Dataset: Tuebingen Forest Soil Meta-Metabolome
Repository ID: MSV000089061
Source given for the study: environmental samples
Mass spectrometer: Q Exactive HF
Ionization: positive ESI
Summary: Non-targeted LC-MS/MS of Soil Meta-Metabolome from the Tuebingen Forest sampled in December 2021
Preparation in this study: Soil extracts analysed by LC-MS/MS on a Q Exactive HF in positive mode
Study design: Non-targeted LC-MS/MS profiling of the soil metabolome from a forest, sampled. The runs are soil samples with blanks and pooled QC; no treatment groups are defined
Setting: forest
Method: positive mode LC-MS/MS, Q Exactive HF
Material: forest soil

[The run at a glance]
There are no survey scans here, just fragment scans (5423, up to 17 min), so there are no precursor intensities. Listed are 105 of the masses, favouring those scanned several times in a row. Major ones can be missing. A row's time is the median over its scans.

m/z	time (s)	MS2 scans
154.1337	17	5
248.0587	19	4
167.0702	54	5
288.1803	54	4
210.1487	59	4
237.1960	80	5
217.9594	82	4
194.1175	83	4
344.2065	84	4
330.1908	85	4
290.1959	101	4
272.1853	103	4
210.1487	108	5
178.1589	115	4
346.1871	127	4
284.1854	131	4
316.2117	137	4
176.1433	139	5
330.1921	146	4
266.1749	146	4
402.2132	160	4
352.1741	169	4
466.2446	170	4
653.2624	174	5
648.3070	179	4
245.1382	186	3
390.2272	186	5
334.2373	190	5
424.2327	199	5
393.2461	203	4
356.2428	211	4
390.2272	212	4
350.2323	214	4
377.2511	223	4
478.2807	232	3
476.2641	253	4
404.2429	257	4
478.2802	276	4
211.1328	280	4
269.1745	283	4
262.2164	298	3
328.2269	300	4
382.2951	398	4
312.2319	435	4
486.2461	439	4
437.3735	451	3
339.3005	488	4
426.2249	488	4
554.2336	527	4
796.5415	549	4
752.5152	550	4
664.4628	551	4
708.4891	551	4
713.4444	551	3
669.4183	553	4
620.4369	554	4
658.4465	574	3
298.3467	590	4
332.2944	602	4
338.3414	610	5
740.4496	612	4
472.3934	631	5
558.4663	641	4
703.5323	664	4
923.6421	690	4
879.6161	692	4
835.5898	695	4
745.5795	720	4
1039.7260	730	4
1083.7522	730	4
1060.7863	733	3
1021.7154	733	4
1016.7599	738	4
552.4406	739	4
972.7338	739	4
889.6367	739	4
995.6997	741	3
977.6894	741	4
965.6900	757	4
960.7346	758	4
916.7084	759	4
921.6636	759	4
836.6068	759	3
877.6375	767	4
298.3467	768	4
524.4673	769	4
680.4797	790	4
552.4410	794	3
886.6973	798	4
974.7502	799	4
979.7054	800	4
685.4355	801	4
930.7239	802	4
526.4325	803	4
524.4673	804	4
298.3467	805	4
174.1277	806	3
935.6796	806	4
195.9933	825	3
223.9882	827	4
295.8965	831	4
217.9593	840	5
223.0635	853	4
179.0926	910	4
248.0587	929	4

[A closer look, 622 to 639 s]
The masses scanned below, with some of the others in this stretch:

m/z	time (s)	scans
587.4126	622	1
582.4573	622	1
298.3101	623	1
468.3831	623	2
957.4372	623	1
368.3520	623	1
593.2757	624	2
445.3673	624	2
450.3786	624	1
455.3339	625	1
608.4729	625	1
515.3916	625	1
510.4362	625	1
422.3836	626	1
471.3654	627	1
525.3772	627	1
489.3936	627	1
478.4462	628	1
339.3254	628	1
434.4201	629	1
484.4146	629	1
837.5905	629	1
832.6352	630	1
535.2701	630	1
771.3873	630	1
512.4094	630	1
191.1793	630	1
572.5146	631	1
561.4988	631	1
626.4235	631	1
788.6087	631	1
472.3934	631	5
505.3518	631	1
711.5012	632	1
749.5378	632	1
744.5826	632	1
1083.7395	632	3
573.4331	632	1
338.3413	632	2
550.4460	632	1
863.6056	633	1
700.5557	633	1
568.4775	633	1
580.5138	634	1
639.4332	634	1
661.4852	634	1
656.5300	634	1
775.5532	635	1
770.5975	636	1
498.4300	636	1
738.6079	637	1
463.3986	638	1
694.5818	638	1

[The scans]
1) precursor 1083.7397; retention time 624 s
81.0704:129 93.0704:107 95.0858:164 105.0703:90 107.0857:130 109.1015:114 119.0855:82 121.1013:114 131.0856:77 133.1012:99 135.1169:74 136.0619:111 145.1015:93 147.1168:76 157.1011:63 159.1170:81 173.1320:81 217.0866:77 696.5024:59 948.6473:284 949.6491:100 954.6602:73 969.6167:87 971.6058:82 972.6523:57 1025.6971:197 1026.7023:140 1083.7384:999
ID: Low-mass fragments fit 119.0855 C9H11+, 109.1015 C8H13+, 107.0857 C8H11+, 105.0703 C8H9+, 95.0858 C7H11+, 93.0704 C7H9+, 81.0704 C6H9+.

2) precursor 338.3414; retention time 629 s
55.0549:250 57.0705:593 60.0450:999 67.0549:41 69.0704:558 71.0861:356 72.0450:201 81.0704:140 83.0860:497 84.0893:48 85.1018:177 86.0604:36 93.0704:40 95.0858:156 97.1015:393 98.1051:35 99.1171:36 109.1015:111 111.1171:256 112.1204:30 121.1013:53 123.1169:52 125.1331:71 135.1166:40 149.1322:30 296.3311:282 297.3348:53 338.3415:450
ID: C22H44NO+; most likely C22H43NO as [M+H]+. No structure assigned.
Peak assignments:
- 55.0549 C4H7+
- 57.0705 C4H9+
- 60.0450 C2H6NO+
- 67.0549 C5H7+
- 69.0704 C5H9+
- 71.0861 C5H11+
- 72.0450 C3H6NO+
- 81.0704 C6H9+
- 83.0860 C6H11+
- 85.1018 C6H13+
- 95.0858 C7H11+
- 97.1015 C7H13+
- 109.1015 C8H13+
- 111.1171 C8H15+
- 125.1331 C9H17+
- 296.3311 C20H42N+ (loss of C2H2O)
- 338.3415 C22H44NO+ precursor
Candidates for C22H43NO [M+H]+, with the chance of each:
- N-[(E,7R,11R)-3,7,11,15-tetramethylhexadec-2-enyl]acetamide, CC(=O)NCC=C(C)CCCC(C)CCCC(C)CCCC(C)C (0.28)
- CCCCCCCCC=CCCCCCCCCCCNC(C)=O (in silico) (0.08)
- other (0.64)

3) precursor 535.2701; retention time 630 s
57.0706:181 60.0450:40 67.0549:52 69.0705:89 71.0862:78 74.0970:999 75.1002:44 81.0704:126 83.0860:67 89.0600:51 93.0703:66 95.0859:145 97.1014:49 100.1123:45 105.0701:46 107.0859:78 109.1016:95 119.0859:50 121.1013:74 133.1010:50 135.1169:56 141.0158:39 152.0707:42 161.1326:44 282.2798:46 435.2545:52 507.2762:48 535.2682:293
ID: Low-mass fragments fit 119.0859 C9H11+, 109.1016 C8H13+, 107.0859 C8H11+, 95.0859 C7H11+, 93.0703 C7H9+, 89.0600 C4H9O2+, 83.0860 C6H11+, 81.0704 C6H9+.

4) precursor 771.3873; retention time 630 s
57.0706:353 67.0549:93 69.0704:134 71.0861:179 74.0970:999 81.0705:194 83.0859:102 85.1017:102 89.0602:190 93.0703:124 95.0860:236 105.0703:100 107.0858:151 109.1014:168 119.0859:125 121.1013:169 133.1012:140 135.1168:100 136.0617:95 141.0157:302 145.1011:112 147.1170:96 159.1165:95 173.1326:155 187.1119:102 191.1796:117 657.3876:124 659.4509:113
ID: Low-mass fragments fit 119.0859 C9H11+, 109.1014 C8H13+, 107.0858 C8H11+, 105.0703 C8H9+, 95.0860 C7H11+, 93.0703 C7H9+, 89.0602 C4H9O2+, 85.1017 C6H13+, 83.0859 C6H11+, 74.0970 C4H12N+.

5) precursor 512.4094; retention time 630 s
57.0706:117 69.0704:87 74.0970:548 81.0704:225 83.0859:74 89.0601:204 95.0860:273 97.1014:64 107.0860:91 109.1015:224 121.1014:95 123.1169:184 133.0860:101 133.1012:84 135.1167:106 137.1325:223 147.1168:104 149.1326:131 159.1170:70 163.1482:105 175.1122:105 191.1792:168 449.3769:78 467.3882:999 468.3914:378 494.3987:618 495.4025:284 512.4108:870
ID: Ion formula probably C33H54NO3+.
Peak assignments:
- 57.0706 C4H9+
- 69.0704 C5H9+
- 74.0970 C4H12N+
- 81.0704 C6H9+
- 83.0859 C6H11+
- 95.0860 C7H11+
- 97.1014 C7H13+
- 107.0860 C8H11+
- 109.1015 C8H13+
- 137.1325 C10H17+
- 149.1326 C11H17+
- 163.1482 C12H19+
- 175.1122 C12H15O+
- 191.1792 C14H23+
- 467.3882 C32H51O2+ (loss of CH3NO)
- 494.3987 C33H52NO2+ (loss of H2O)
- 512.4108 C33H54NO3+ precursor

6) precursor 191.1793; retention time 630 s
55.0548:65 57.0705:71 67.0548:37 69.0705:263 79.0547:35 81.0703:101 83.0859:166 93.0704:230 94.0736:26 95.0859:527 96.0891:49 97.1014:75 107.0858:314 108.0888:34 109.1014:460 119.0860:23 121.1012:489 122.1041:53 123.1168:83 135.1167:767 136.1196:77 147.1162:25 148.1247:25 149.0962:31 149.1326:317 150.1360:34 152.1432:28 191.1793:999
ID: The ion is C14H23+.
Peak assignments:
- 55.0548 C4H7+ (loss of C10H16)
- 57.0705 C4H9+ (loss of C10H14)
- 67.0548 C5H7+ (loss of C9H16)
- 69.0705 C5H9+ (loss of C9H14)
- 79.0547 C6H7+ (loss of C8H16)
- 81.0703 C6H9+ (loss of C8H14)
- 83.0859 C6H11+ (loss of C8H12)
- 93.0704 C7H9+ (loss of C7H14)
- 95.0859 C7H11+ (loss of C7H12)
- 97.1014 C7H13+ (loss of C7H10)
- 107.0858 C8H11+ (loss of C6H12)
- 109.1014 C8H13+ (loss of C6H10)
- 149.1326 C11H17+ (loss of C3H6)
- 191.1793 C14H23+ precursor

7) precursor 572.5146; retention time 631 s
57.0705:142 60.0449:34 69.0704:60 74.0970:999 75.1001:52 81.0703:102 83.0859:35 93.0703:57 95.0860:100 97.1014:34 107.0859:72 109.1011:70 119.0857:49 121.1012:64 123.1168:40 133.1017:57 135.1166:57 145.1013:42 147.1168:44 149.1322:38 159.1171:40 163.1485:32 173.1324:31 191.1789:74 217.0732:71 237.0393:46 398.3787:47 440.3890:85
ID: Candidate ion formulas, none certain: C36H66N3O2+ 0.13. Low-mass fragments fit 109.1011 C8H13+, 107.0859 C8H11+, 95.0860 C7H11+, 93.0703 C7H9+, 81.0703 C6H9+, 74.0970 C4H12N+, 69.0704 C5H9+.

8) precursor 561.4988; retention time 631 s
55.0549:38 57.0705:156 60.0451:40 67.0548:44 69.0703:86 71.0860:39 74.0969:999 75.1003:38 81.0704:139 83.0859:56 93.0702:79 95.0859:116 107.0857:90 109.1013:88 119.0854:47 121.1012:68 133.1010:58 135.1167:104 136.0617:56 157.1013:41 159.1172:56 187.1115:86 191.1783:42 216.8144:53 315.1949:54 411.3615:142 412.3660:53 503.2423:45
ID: Candidate ion formulas, none certain: C35H65N2O3+ 0.63. If right, neutral C35H64N2O3, [M+H]+. If C35H65N2O3+: assigned ions: 187.1115 C13H15O+, 119.0854 C9H11+, 109.1013 C8H13+, 107.0857 C8H11+, 95.0859 C7H11+, 93.0702 C7H9+, 83.0859 C6H11+, 81.0704 C6H9+, 74.0969 C4H12N+, 69.0703 C5H9+, 67.0548 C5H7+, 60.0451 C2H6NO+, 57.0705 C4H9+.

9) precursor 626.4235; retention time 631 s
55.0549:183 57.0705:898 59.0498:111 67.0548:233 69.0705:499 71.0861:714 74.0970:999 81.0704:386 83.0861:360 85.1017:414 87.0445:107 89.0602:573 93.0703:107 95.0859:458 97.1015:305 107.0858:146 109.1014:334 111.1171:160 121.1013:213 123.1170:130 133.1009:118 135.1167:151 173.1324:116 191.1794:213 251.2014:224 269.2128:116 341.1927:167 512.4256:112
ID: Low-mass fragments fit 111.1171 C8H15+, 109.1014 C8H13+, 107.0858 C8H11+, 97.1015 C7H13+, 95.0859 C7H11+, 93.0703 C7H9+, 89.0602 C4H9O2+, 87.0445 C4H7O2+, 85.1017 C6H13+, 83.0861 C6H11+, 81.0704 C6H9+, 74.0970 C4H12N+.

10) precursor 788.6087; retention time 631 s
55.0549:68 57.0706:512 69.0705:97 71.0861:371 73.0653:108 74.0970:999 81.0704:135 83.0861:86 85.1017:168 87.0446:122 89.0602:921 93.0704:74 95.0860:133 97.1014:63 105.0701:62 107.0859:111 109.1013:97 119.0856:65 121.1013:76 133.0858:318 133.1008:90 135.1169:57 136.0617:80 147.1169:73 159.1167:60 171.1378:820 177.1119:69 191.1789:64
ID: Ion formula probably C40H86NO13+. Another ion of the same compound would help confirm this.
Peak assignments:
- 55.0549 C4H7+
- 57.0706 C4H9+
- 69.0705 C5H9+
- 71.0861 C5H11+
- 73.0653 C4H9O+
- 74.0970 C4H12N+
- 81.0704 C6H9+
- 83.0861 C6H11+
- 85.1017 C6H13+
- 87.0446 C4H7O2+
- 89.0602 C4H9O2+
- 93.0704 C7H9+
- 95.0860 C7H11+
- 97.1014 C7H13+
- 105.0701 C8H9+
- 107.0859 C8H11+
- 109.1013 C8H13+
- 119.0856 C9H11+
- 171.1378 C10H19O2+
- 177.1119 C8H17O4+
- 191.1789 C14H23+

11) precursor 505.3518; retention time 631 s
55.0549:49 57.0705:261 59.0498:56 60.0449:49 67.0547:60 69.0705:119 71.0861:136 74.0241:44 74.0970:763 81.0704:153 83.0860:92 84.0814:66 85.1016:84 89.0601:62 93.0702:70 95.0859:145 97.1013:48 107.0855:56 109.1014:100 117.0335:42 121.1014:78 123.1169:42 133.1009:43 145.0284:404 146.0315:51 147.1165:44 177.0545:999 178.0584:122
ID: C30H49O6+; most likely C30H48O6 as [M+H]+. No structure assigned.
Peak assignments:
- 55.0549 C4H7+
- 57.0705 C4H9+
- 59.0498 C3H7O+
- 67.0547 C5H7+
- 69.0705 C5H9+
- 71.0861 C5H11+
- 81.0704 C6H9+
- 83.0860 C6H11+
- 85.1016 C6H13+
- 93.0702 C7H9+
- 95.0859 C7H11+
- 97.1013 C7H13+
- 107.0855 C8H11+
- 109.1014 C8H13+
- 117.0335 C8H5O+
- 145.0284 C9H5O2+
- 177.0545 C10H9O3+

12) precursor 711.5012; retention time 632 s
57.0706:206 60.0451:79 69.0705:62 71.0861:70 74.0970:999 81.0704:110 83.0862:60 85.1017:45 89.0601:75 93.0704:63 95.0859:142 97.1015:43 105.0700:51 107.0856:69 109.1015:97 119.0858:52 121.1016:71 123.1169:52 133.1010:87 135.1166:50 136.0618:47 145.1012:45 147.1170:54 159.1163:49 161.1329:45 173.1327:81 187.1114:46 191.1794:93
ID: Low-mass fragments fit 119.0858 C9H11+, 109.1015 C8H13+, 107.0856 C8H11+, 105.0700 C8H9+, 95.0859 C7H11+, 93.0704 C7H9+, 89.0601 C4H9O2+, 81.0704 C6H9+, 74.0970 C4H12N+, 71.0861 C5H11+.

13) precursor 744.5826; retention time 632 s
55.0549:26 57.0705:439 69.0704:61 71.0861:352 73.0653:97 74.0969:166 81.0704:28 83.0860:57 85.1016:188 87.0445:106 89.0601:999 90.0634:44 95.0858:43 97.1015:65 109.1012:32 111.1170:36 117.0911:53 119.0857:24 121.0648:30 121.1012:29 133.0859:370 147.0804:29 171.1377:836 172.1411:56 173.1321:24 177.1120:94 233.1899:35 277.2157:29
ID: [M+NH4]+ of C38H78O12; a weak lead is CCCCCCCCCCCCCCCCOCCOCCOCCOCCOCCOCCOCCOCCOCCOCCOCCO or something close to it.
Peak assignments:
- 57.0705 C4H9+
- 69.0704 C5H9+
- 71.0861 C5H11+
- 73.0653 C4H9O+
- 83.0860 C6H11+
- 85.1016 C6H13+
- 87.0445 C4H7O2+
- 89.0601 C4H9O2+
- 95.0858 C7H11+
- 97.1015 C7H13+
- 117.0911 C6H13O2+
- 171.1377 C10H19O2+
- 177.1120 C8H17O4+
Candidates for C38H78O12 [M+NH4]+, with the chance of each:
- CCCCCCCCCCCCCCCCOCCOCCOCCOCCOCCOCCOCCOCCOCCOCCOCCO (0.44)
- other (0.56)

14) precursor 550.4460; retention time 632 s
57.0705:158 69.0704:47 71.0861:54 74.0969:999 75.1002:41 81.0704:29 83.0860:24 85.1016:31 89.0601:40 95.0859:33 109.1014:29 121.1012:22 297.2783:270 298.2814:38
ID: Ion formula probably C33H60NO5+.
Peak assignments:
- 57.0705 C4H9+
- 69.0704 C5H9+
- 71.0861 C5H11+
- 74.0969 C4H12N+
- 297.2783 C19H37O2+

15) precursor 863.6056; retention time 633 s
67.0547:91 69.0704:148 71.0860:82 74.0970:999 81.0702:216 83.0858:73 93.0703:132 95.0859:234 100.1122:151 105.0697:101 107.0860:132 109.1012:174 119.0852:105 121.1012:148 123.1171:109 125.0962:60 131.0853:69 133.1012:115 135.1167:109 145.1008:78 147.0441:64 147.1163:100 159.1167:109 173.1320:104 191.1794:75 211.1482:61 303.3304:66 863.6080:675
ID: C44H88NaO14+; most likely C44H88O14 as [M+Na]+. No structure assigned. Another ion of the same compound would help confirm this.
Peak assignments:
- 67.0547 C5H7+
- 69.0704 C5H9+
- 71.0860 C5H11+
- 81.0702 C6H9+
- 83.0858 C6H11+
- 93.0703 C7H9+
- 95.0859 C7H11+
- 105.0697 C8H9+
- 107.0860 C8H11+
- 109.1012 C8H13+
- 119.0852 C9H11+
- 125.0962 C8H13O+
- 147.0441 C9H7O2+
- 191.1794 C14H23+
- 211.1482 C16H19+
- 863.6080 C44H88NaO14+ precursor

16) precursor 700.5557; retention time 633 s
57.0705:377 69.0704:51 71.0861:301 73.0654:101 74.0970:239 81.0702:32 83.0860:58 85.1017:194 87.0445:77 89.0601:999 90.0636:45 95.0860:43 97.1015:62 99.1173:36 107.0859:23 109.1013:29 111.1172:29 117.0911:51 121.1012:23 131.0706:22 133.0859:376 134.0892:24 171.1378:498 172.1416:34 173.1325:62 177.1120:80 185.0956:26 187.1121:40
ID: The ion is C36H78NO11+. Likely class: Organooxygen compounds.
Peak assignments:
- 57.0705 C4H9+
- 69.0704 C5H9+
- 71.0861 C5H11+
- 73.0654 C4H9O+
- 83.0860 C6H11+
- 85.1017 C6H13+
- 87.0445 C4H7O2+
- 89.0601 C4H9O2+
- 95.0860 C7H11+
- 97.1015 C7H13+
- 117.0911 C6H13O2+
- 171.1378 C10H19O2+
- 177.1120 C8H17O4+
- 187.1121 C13H15O+

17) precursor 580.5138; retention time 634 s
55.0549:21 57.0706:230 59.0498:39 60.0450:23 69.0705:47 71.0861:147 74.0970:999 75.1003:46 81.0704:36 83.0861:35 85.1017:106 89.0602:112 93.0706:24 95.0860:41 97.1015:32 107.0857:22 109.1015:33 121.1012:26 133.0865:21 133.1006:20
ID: Low-mass fragments fit 89.0602 C4H9O2+, 85.1017 C6H13+, 74.0970 C4H12N+.

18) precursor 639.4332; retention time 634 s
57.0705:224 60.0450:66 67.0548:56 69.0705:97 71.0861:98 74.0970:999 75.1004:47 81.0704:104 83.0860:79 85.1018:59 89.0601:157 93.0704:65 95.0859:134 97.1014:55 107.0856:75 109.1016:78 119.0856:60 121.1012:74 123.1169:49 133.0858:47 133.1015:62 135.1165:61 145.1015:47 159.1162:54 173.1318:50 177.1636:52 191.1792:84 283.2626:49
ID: Low-mass fragments fit 119.0856 C9H11+, 109.1016 C8H13+, 107.0856 C8H11+, 97.1014 C7H13+, 95.0859 C7H11+, 93.0704 C7H9+, 89.0601 C4H9O2+, 85.1018 C6H13+, 83.0860 C6H11+, 81.0704 C6H9+, 74.0970 C4H12N+, 71.0861 C5H11+.

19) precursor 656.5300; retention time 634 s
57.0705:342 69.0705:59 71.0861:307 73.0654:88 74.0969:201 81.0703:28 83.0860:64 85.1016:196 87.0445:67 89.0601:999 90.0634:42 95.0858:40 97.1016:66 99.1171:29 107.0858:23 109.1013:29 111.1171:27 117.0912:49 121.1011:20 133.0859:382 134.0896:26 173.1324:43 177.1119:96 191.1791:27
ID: The ion is C34H74NO10+.
Peak assignments:
- 57.0705 C4H9+
- 69.0705 C5H9+
- 71.0861 C5H11+
- 73.0654 C4H9O+
- 83.0860 C6H11+
- 85.1016 C6H13+
- 87.0445 C4H7O2+
- 95.0858 C7H11+
- 97.1016 C7H13+
- 117.0912 C6H13O2+

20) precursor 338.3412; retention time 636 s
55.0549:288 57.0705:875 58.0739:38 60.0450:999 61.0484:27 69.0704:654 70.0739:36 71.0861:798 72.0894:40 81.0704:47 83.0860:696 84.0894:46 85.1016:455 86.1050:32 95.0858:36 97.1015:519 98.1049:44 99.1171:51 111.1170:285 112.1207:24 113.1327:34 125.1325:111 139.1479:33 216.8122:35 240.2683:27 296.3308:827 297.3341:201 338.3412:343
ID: C22H44NO+; most likely C22H43NO as [M+H]+. No structure assigned.
Peak assignments:
- 55.0549 C4H7+
- 57.0705 C4H9+
- 60.0450 C2H6NO+
- 69.0704 C5H9+
- 71.0861 C5H11+
- 81.0704 C6H9+
- 83.0860 C6H11+
- 85.1016 C6H13+
- 97.1015 C7H13+
- 99.1171 C7H15+
- 111.1170 C8H15+
- 125.1325 C9H17+
- 296.3308 C20H42N+ (loss of C2H2O)
- 338.3412 C22H44NO+ precursor
Candidates for C22H43NO [M+H]+, with the chance of each:
- N-[(E,7R,11R)-3,7,11,15-tetramethylhexadec-2-enyl]acetamide, CC(=O)NCC=C(C)CCCC(C)CCCC(C)CCCC(C)C (0.15)
- CCCCCCCCC=CCCCCCCCCCCNC(C)=O (in silico) (0.08)
- other (0.77)

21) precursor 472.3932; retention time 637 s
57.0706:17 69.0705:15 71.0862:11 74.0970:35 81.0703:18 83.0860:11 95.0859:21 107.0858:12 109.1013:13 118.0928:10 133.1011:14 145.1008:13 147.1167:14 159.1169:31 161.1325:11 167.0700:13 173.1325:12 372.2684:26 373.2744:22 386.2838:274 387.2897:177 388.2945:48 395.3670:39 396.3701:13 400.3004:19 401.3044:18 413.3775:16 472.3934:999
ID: Low-mass fragments fit 95.0859 C7H11+, 81.0703 C6H9+.

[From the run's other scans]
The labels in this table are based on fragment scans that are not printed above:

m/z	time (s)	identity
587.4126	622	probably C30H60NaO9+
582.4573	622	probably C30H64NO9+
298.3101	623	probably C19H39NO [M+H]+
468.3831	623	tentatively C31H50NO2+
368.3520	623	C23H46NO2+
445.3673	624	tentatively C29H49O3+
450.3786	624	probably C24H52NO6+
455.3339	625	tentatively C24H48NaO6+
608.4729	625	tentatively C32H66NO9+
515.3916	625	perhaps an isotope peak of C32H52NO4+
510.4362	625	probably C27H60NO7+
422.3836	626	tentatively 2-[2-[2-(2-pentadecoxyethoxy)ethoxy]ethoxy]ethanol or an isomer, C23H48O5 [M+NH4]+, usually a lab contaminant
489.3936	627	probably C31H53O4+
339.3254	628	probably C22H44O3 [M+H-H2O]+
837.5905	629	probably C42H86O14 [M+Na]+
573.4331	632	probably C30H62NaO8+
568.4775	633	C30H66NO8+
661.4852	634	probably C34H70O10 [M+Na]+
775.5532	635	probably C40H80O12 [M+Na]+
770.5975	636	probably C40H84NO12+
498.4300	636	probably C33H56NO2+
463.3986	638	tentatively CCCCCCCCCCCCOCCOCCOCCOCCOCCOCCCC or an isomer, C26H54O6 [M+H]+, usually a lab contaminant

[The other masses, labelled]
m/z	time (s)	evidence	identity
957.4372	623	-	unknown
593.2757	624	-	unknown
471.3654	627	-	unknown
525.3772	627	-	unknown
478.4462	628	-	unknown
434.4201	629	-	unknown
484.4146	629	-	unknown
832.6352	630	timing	probably [M+NH4]+ of the molecule that gives 837.5905 (C42H86O14)
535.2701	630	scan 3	unknown
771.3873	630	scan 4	unknown
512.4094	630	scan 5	tentatively C33H54NO3+
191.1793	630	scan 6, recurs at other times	C14H23+ (perhaps background, or a peak's tail)
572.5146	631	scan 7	unknown
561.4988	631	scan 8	unknown
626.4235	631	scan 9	unknown
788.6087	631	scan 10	tentatively C40H86NO13+
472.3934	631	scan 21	unknown
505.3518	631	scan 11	probably C30H48O6 [M+H]+
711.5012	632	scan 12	unknown
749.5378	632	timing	probably [M+Na]+ of the molecule that gives 744.5826 (C38H78O12), usually a lab contaminant
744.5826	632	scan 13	tentatively CCCCCCCCCCCCCCCCOCCOCCOCCOCCOCCOCCOCCOCCOCCOCCOCCO or an isomer, C38H78O12 [M+NH4]+, usually a lab contaminant
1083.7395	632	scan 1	unknown
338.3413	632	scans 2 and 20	probably C22H43NO [M+H]+
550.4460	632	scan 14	tentatively C33H60NO5+
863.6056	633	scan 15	probably C44H88O14 [M+Na]+
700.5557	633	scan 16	C36H78NO11+
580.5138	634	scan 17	unknown
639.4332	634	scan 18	unknown
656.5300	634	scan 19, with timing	probably [M+NH4]+ of the molecule that gives 661.4852 (C34H70O10)
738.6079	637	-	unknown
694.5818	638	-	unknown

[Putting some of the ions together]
- At 629 s, 2 masses probably come from one molecule, C42H86O14: 837.5905 [M+Na]+ and 832.6352 [M+NH4]+.
- At 632 s, 2 masses probably come from one molecule, tentatively CCCCCCCCCCCCCCCCOCCOCCOCCOCCOCCOCCOCCOCCOCCOCCOCCO or an isomer (C38H78O12), usually a lab contaminant: 744.5826 [M+NH4]+ and 749.5378 [M+Na]+.
- At 634 s, 2 masses probably come from one molecule, C34H70O10: 661.4852 [M+Na]+ and 656.5300 [M+NH4]+.